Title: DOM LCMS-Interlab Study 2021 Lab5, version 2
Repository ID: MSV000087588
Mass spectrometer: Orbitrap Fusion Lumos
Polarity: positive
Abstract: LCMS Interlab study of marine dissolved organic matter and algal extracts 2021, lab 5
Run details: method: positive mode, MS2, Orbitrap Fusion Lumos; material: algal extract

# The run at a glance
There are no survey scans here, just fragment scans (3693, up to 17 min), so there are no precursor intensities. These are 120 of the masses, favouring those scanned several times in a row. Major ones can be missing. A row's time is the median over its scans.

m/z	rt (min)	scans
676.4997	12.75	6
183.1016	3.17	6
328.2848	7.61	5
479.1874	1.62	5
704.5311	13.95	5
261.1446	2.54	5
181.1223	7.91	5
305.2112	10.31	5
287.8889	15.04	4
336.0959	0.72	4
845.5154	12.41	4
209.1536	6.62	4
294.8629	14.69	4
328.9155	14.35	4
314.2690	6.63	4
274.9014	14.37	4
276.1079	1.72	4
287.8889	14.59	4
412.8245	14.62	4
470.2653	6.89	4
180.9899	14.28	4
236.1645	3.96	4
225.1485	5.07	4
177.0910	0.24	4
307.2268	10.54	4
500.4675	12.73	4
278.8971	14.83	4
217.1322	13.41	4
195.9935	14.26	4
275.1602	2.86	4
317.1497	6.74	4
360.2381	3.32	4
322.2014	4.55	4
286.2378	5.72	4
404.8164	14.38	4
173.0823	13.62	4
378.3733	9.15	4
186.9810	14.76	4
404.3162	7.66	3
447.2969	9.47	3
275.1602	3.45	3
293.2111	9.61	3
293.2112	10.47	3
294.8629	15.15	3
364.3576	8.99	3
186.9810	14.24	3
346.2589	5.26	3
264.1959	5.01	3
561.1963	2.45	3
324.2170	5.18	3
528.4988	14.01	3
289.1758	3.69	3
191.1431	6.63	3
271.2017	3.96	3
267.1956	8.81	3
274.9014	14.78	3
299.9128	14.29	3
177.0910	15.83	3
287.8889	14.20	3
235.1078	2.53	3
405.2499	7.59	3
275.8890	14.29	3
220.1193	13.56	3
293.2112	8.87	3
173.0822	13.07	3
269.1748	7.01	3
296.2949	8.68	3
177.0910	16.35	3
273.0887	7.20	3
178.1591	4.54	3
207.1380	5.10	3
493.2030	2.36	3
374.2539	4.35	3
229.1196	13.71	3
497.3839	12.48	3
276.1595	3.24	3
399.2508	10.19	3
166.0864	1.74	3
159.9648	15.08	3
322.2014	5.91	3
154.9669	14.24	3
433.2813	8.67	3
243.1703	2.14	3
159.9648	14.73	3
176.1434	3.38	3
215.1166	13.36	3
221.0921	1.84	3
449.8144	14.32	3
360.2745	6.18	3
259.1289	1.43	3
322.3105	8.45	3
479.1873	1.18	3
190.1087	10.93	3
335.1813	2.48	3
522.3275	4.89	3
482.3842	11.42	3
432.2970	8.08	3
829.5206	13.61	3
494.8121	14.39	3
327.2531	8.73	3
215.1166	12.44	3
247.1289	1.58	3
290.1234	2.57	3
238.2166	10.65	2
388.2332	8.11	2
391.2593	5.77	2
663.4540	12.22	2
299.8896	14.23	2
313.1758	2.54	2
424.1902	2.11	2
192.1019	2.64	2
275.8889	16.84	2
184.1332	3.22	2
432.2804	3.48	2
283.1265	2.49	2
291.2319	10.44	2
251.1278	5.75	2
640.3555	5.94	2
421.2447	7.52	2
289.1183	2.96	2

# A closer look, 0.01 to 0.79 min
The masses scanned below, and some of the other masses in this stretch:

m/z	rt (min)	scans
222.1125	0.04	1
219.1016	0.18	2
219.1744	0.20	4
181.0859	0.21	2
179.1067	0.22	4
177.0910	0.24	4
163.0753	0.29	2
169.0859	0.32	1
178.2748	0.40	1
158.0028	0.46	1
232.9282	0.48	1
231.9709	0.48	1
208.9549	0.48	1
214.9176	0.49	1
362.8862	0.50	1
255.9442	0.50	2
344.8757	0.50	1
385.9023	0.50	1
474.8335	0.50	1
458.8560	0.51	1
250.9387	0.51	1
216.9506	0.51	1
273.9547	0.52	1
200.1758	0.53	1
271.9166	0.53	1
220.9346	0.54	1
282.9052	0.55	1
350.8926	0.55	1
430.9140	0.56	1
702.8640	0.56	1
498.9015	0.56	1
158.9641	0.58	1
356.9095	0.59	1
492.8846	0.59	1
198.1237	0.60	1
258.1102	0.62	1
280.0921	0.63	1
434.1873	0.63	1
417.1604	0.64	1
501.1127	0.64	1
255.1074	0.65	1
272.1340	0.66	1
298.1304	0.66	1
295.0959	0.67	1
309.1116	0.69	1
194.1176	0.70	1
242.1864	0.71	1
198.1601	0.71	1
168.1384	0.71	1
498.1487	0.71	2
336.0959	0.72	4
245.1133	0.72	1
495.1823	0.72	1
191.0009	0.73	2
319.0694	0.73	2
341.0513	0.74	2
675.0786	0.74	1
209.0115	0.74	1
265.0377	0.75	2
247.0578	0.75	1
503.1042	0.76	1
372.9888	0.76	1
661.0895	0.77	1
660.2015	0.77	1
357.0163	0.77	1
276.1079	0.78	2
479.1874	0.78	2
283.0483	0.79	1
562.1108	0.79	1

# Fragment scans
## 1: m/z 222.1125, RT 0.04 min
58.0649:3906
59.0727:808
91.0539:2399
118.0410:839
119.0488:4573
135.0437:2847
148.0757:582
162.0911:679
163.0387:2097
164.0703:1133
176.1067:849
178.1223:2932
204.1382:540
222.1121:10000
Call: Ion formula C12H16NO3+; adduct and structure open.
Peak assignments: 58.0649 C3H8N+; 91.0539 C7H7+; 118.0410 C8H6O+•; 119.0488 C8H7O+; 135.0437 C8H7O2+ loss of C4H9NO; 148.0757 C9H10NO+ loss of C3H6O2; 162.0911 C10H12NO+ loss of C2H4O2; 163.0387 C9H7O3+ loss of C3H9N; 164.0703 C9H10NO2+ loss of C3H6O; 176.1067 C11H14NO+ loss of CH2O2; 178.1223 C11H16NO+ loss of CO2; 222.1121 precursor

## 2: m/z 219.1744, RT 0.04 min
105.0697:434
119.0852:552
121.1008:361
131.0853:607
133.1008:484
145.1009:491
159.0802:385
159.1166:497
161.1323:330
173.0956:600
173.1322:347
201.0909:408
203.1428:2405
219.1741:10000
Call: Ion formula C15H23O+; adduct and structure open.
Peak assignments: 105.0697 C8H9+; 119.0852 C9H11+; 121.1008 C9H13+ loss of C6H10O; 131.0853 C10H11+ loss of C5H12O; 133.1008 C10H13+ loss of C5H10O; 145.1009 C11H13+ loss of C4H10O; 159.1166 C12H15+ loss of C3H8O; 161.1323 C12H17+ loss of C3H6O; 173.1322 C13H17+ loss of C2H6O; 203.1428 C14H19O+ loss of CH4; 219.1741 precursor

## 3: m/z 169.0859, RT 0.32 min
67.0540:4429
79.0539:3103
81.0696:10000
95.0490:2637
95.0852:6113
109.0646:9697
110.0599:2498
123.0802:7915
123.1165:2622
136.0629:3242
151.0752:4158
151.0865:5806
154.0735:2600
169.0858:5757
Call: Likely formula C9H12O3 ([M+H]+, ion C9H13O3+).
Peak assignments: 67.0540 C5H7+; 79.0539 C6H7+ loss of C3H6O3; 81.0696 C6H9+ loss of C3H4O3; 95.0490 C6H7O+ loss of C3H6O2; 95.0852 C7H11+ loss of C2H2O3; 109.0646 C7H9O+ loss of C2H4O2; 123.0802 C8H11O+ loss of CH2O2; 151.0752 C9H11O2+ loss of H2O; 169.0858 precursor
Candidates for C9H12O3 [M+H]+, with the chance of each: 8-oxaspiro[4.5]decane-7,9-dione, O=C1CC2(CCCC2)CC(=O)O1 (0.04); 9-oxo-3,6,7,8-tetrahydro-2H-oxonine-2-carbaldehyde, O=CC1CC=CCCCC(=O)O1 (0.03); Epoxyoxophorone, CC1(C)CC(=O)C2OC2(C)C1=O (0.03); none of these (0.90)

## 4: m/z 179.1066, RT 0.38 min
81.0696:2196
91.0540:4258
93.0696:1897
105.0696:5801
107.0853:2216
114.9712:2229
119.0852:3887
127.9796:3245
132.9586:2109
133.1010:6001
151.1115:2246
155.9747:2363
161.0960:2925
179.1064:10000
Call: Ion formula C11H15O2+; adduct and structure open.
Peak assignments: 81.0696 C6H9+ loss of C5H6O2; 91.0540 C7H7+ loss of C4H8O2; 93.0696 C7H9+ loss of C4H6O2; 105.0696 C8H9+ loss of C3H6O2; 107.0853 C8H11+ loss of C3H4O2; 119.0852 C9H11+ loss of C2H4O2; 133.1010 C10H13+ loss of CH2O2; 151.1115 C10H15O+ loss of CO; 161.0960 C11H13O+ loss of H2O; 179.1064 precursor

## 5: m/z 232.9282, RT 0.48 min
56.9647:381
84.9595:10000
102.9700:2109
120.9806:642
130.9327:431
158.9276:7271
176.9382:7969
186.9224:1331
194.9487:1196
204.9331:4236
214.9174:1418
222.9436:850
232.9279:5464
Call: Reads as inorganic or metal-containing ion.

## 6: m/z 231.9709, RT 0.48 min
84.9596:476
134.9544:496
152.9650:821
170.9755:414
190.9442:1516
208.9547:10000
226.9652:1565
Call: Reads as inorganic or metal-containing ion.

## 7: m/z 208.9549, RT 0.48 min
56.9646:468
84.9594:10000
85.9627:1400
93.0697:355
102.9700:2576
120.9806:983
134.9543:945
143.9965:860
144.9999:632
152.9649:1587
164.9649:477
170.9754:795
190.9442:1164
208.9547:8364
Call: Reads as inorganic or metal-containing ion.

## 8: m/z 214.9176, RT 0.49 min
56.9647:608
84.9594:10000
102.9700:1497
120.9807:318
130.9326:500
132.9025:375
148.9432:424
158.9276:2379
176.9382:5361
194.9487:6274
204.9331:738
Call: Reads as inorganic or metal-containing ion.

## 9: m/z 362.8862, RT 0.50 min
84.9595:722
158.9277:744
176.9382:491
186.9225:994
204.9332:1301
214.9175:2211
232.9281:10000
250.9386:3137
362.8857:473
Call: Reads as inorganic or metal-containing ion.

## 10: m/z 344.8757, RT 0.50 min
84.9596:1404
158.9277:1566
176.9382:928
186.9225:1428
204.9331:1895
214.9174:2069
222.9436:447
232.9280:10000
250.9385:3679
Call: Reads as inorganic or metal-containing ion.

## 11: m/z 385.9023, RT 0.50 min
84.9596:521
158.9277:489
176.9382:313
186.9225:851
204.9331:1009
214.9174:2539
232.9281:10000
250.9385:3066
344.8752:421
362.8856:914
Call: Reads as inorganic or metal-containing ion.

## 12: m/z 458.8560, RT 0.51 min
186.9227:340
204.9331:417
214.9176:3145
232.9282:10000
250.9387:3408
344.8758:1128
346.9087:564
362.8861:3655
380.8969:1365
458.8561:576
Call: Reads as inorganic or metal-containing ion.

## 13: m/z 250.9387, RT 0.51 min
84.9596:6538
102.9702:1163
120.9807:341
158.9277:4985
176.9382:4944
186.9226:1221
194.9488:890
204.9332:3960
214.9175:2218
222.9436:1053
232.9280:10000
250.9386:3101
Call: Reads as inorganic or metal-containing ion.

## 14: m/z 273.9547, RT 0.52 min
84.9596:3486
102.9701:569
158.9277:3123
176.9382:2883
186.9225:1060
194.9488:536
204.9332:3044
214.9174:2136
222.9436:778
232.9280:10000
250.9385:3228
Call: Reads as inorganic or metal-containing ion.

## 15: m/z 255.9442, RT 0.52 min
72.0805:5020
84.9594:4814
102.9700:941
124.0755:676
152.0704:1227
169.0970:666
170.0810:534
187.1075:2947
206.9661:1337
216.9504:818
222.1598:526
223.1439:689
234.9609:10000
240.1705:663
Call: Reads as inorganic or metal-containing ion. A better scan would help confirm this.

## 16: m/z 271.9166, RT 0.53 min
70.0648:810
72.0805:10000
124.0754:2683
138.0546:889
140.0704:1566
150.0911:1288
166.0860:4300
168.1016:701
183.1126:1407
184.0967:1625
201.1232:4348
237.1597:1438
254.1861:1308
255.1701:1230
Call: Reads as inorganic or metal-containing ion. A better scan would help confirm this.

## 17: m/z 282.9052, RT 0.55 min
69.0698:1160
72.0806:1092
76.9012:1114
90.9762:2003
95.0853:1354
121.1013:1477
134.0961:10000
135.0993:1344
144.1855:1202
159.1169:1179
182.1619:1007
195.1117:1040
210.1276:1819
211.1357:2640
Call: Fragments with one fitting formula: 72.0806 C4H10N+, 69.0698 C5H9+. No formula scored well. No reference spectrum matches.

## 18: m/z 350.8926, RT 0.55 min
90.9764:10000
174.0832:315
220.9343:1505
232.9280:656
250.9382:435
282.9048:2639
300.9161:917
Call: Reads as inorganic or metal-containing ion.

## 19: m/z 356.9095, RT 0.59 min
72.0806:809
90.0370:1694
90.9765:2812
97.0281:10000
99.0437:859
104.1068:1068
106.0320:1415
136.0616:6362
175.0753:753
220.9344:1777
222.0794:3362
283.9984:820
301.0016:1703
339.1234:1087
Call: Fragments with one fitting formula: 136.0616 C5H6N5+, 104.1068 C5H14NO+, 99.0437 C5H7O2+, 97.0281 C5H5O2+, 72.0806 C4H10N+. Often a marker: 136.0616 (protonated adenine); isomers are possible. No formula scored well. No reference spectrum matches.

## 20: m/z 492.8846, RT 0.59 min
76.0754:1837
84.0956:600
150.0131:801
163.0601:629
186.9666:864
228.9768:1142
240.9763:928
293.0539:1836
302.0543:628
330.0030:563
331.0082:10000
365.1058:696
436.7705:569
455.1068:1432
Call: Fragments with one fitting formula: 163.0601 C6H11O5+, 76.0754 C3H10NO+. No formula scored well. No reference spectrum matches.

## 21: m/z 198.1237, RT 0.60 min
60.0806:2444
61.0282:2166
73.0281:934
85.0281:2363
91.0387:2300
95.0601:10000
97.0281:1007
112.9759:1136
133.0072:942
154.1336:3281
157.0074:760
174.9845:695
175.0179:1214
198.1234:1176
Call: [M+H]+ of C9H15N3O2, probably Hercynine, C[N+](C)(C)C(Cc1cnc[nH]1)C(=O)[O-].
Peak assignments: 60.0806 C3H10N+ protonated trimethylamine; 61.0282 C2H5O2+; 73.0281 C3H5O2+; 85.0281 C4H5O2+; 95.0601 C5H7N2+; 97.0281 C5H5O2+; 154.1336 C8H16N3+ loss of CO2; 198.1234 precursor
Candidates for C9H15N3O2 [M+H]+, with the chance of each: Hercynine, C[N+](C)(C)C(Cc1cnc[nH]1)C(=O)[O-] (0.71); none of these (0.29)

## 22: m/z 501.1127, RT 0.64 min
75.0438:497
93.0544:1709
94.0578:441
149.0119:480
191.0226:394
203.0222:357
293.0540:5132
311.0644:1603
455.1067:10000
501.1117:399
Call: Neutral losses: CH2O2 to 455.1067. Fragments with one fitting formula: 93.0544 C3H9O3+. No formula scored well. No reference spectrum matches.

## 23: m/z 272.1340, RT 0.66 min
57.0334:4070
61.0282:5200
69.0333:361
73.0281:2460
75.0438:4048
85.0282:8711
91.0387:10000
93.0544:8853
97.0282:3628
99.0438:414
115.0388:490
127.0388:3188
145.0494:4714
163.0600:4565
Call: [M+NH4]+ of C9H18O8; a weak lead is 2-(alpha-galactosyl)glycerol, OCC(CO)OC1OC(CO)C(O)C(O)C1O or something close to it.
Peak assignments: 57.0334 C3H5O+; 61.0282 C2H5O2+; 73.0281 C3H5O2+; 75.0438 C3H7O2+; 85.0282 C4H5O2+; 91.0387 C3H7O3+; 93.0544 C3H9O3+; 97.0282 C5H5O2+; 99.0438 C5H7O2+; 115.0388 C5H7O3+; 127.0388 C6H7O3+; 145.0494 C6H9O4+; 163.0600 C6H11O5+

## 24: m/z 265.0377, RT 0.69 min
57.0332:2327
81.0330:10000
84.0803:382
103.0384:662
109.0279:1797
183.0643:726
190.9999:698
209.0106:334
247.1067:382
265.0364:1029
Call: Best ion formula, uncertain: C9H13O7S+.
Peak assignments: 57.0332 C3H5O+; 81.0330 C5H5O+; 103.0384 C4H7O3+; 109.0279 C6H5O2+; 183.0643 C9H11O4+ loss of H2O3S; 190.9999 C6H7O5S+ loss of C3H6O2; 265.0364 precursor

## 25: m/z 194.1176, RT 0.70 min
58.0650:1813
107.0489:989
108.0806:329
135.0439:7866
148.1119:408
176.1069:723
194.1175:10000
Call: Likely formula C11H16NO2 ([M]+, ion C11H16NO2+).
Peak assignments: 58.0650 C3H8N+; 107.0489 C7H7O+ loss of C4H9NO; 108.0806 C7H10N+ loss of C4H6O2; 135.0439 C8H7O2+ loss of C3H9N; 148.1119 C10H14N+ loss of CH2O2; 176.1069 C11H14NO+ loss of H2O; 194.1175 precursor
Candidates for C11H16NO2 [M]+, with the chance of each: (4-carboxyphenyl)methyl-trimethylazanium, C[N+](C)(C)Cc1ccc(C(=O)O)cc1 (0.56); (3-carboxyphenyl)methyl-trimethylazanium, C[N+](C)(C)Cc1cccc(C(=O)O)c1 (0.06); none of these (0.38)

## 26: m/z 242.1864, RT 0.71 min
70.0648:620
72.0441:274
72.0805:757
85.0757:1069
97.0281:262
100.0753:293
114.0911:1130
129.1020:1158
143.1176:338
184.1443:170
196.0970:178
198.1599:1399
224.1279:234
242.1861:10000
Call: Fragments with one fitting formula: 143.1176 C7H15N2O+, 129.1020 C6H13N2O+, 114.0911 C6H12NO+, 100.0753 C5H10NO+, 97.0281 C5H5O2+, 85.0757 C4H9N2+, 72.0805 C4H10N+, 72.0441 C3H6NO+, 70.0648 C4H8N+. Often a marker: 70.0648 (proline immonium); isomers are possible. Formula candidates: C12H24N3O2+ 0.49. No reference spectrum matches.

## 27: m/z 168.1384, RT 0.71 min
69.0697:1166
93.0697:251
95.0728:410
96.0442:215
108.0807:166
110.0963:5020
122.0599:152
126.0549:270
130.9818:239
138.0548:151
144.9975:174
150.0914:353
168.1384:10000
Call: Likely formula C10H17NO ([M+H]+, ion C10H18NO+).
Peak assignments: 69.0697 C5H9+ loss of C5H9NO; 93.0697 C7H9+ loss of C3H9NO; 96.0442 C5H6NO+ loss of C5H12; 110.0963 C7H12N+ loss of C3H6O; 168.1384 precursor

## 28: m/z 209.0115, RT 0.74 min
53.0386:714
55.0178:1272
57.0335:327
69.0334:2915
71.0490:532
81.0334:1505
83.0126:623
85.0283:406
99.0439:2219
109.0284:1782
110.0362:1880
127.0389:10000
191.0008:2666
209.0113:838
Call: Best ion formula, uncertain: C6H9O6S+.
Peak assignments: 53.0386 C4H5+; 55.0178 C3H3O+; 69.0334 C4H5O+; 71.0490 C4H7O+; 81.0334 C5H5O+; 83.0126 C4H3O2+; 85.0283 C4H5O2+; 99.0439 C5H7O2+; 109.0284 C6H5O2+; 110.0362 C6H6O2+•; 127.0389 C6H7O3+ loss of H2O3S; 191.0008 C6H7O5S+ loss of H2O; 209.0113 precursor

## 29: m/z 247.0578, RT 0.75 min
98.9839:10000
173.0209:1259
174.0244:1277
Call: [M+H]+ of C6H15O8P, probably glycero-3-phospho-(1'-glycerol), O=P(O)(OCC(O)CO)OCC(O)CO.
Peak assignments: 98.9839 H4O4P+; 173.0209 C3H10O6P+ loss of C3H6O2
Candidates for C6H15O8P [M+H]+, with the chance of each: glycero-3-phospho-(1'-glycerol), O=P(O)(OCC(O)CO)OCC(O)CO (0.71); O=P(O)(OCC(O)CO)OC(CO)CO (0.04); none of these (0.25)

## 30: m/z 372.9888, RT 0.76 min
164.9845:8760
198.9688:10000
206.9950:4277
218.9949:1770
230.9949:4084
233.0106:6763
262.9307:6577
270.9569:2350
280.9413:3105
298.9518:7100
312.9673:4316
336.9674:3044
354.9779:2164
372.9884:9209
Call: Reads as inorganic or metal-containing ion.

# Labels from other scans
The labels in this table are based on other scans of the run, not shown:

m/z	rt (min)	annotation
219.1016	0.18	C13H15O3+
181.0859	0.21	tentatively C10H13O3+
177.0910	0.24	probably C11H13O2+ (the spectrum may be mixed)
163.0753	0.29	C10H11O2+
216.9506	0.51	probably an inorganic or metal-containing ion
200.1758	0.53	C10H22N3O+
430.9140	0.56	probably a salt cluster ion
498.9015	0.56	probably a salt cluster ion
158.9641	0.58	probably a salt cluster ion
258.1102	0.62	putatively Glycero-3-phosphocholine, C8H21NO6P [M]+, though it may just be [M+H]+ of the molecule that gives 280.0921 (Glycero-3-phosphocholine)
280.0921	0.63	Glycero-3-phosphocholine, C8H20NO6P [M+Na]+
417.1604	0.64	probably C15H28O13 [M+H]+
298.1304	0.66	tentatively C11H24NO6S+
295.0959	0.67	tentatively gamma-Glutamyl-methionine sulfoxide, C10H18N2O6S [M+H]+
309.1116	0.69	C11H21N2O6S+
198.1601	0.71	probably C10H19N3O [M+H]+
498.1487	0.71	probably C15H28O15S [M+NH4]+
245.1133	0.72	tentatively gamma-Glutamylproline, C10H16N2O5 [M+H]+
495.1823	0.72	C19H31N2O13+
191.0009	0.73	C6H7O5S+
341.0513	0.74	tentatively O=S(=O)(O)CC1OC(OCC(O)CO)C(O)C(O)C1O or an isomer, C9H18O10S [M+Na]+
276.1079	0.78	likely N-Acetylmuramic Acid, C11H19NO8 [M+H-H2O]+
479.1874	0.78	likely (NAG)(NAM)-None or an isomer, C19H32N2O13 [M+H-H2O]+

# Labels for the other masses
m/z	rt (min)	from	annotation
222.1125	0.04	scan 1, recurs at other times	C12H16NO3+ (perhaps background, or a peak's tail)
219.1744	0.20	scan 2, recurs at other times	C15H23O+ (perhaps background, or a peak's tail)
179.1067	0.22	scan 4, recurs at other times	C11H15O2+ (perhaps background, or a peak's tail)
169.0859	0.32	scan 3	probably C9H12O3 [M+H]+
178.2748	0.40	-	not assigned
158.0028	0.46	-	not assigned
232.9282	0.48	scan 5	probably an inorganic or metal-containing ion
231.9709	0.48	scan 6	probably an inorganic or metal-containing ion
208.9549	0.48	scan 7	probably an inorganic or metal-containing ion
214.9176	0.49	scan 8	probably an inorganic or metal-containing ion
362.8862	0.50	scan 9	probably an inorganic or metal-containing ion
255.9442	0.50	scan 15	probably an inorganic or metal-containing ion
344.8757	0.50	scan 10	probably an inorganic or metal-containing ion
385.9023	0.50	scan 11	probably an inorganic or metal-containing ion
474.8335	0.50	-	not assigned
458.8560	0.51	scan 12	probably an inorganic or metal-containing ion
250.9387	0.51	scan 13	probably an inorganic or metal-containing ion
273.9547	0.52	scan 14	probably an inorganic or metal-containing ion
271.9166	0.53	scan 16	probably an inorganic or metal-containing ion
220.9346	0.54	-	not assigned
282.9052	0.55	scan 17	not assigned
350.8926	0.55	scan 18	probably an inorganic or metal-containing ion
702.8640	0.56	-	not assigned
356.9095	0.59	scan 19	not assigned
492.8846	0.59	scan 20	not assigned
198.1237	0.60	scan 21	likely Hercynine, C9H15N3O2 [M+H]+
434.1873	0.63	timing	probably [M+NH4]+ of the molecule that gives 417.1604 (C15H28O13)
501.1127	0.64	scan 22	not assigned
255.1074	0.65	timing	probably [M+H]+ of the molecule that gives 272.1340 (tentatively 2-(alpha-galactosyl)glycerol or an isomer)
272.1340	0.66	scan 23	tentatively 2-(alpha-galactosyl)glycerol or an isomer, C9H18O8 [M+NH4]+
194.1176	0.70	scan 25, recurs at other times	probably C11H16NO2 [M]+ (perhaps background, or a peak's tail)
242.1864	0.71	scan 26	not assigned
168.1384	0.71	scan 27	probably C10H17NO [M+H]+
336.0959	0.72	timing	probably [M+NH4]+ of the molecule that gives 341.0513 (tentatively O=S(=O)(O)CC1OC(OCC(O)CO)C(O)C(O)C1O or an isomer)
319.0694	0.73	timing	probably [M+H]+ of the molecule that gives 341.0513 (tentatively O=S(=O)(O)CC1OC(OCC(O)CO)C(O)C(O)C1O or an isomer)
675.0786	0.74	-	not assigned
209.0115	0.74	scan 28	tentatively C6H9O6S+
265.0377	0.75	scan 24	tentatively C9H13O7S+
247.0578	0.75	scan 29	likely glycero-3-phospho-(1'-glycerol), C6H15O8P [M+H]+
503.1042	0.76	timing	probably [M+Na]+ of the molecule that gives 498.1487 (C15H28O15S)
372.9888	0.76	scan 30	probably an inorganic or metal-containing ion
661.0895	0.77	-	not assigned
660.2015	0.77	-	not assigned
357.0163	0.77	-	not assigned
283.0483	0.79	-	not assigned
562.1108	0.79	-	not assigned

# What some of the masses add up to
- At 0.64 min, 2 masses probably come from one molecule, C15H28O13: 417.1604 [M+H]+ and 434.1873 [M+NH4]+.
- At 0.66 min, 2 masses probably come from one molecule, tentatively 2-(alpha-galactosyl)glycerol or an isomer (C9H18O8): 272.1340 [M+NH4]+ and 255.1074 [M+H]+.
- At 0.71 min, 2 masses probably come from one molecule, C15H28O15S: 498.1487 [M+NH4]+ and 503.1042 [M+Na]+.
- At 0.74 min, 3 masses probably come from one molecule, tentatively O=S(=O)(O)CC1OC(OCC(O)CO)C(O)C(O)C1O or an isomer (C9H18O10S): 341.0513 [M+Na]+, 319.0694 [M+H]+ and 336.0959 [M+NH4]+.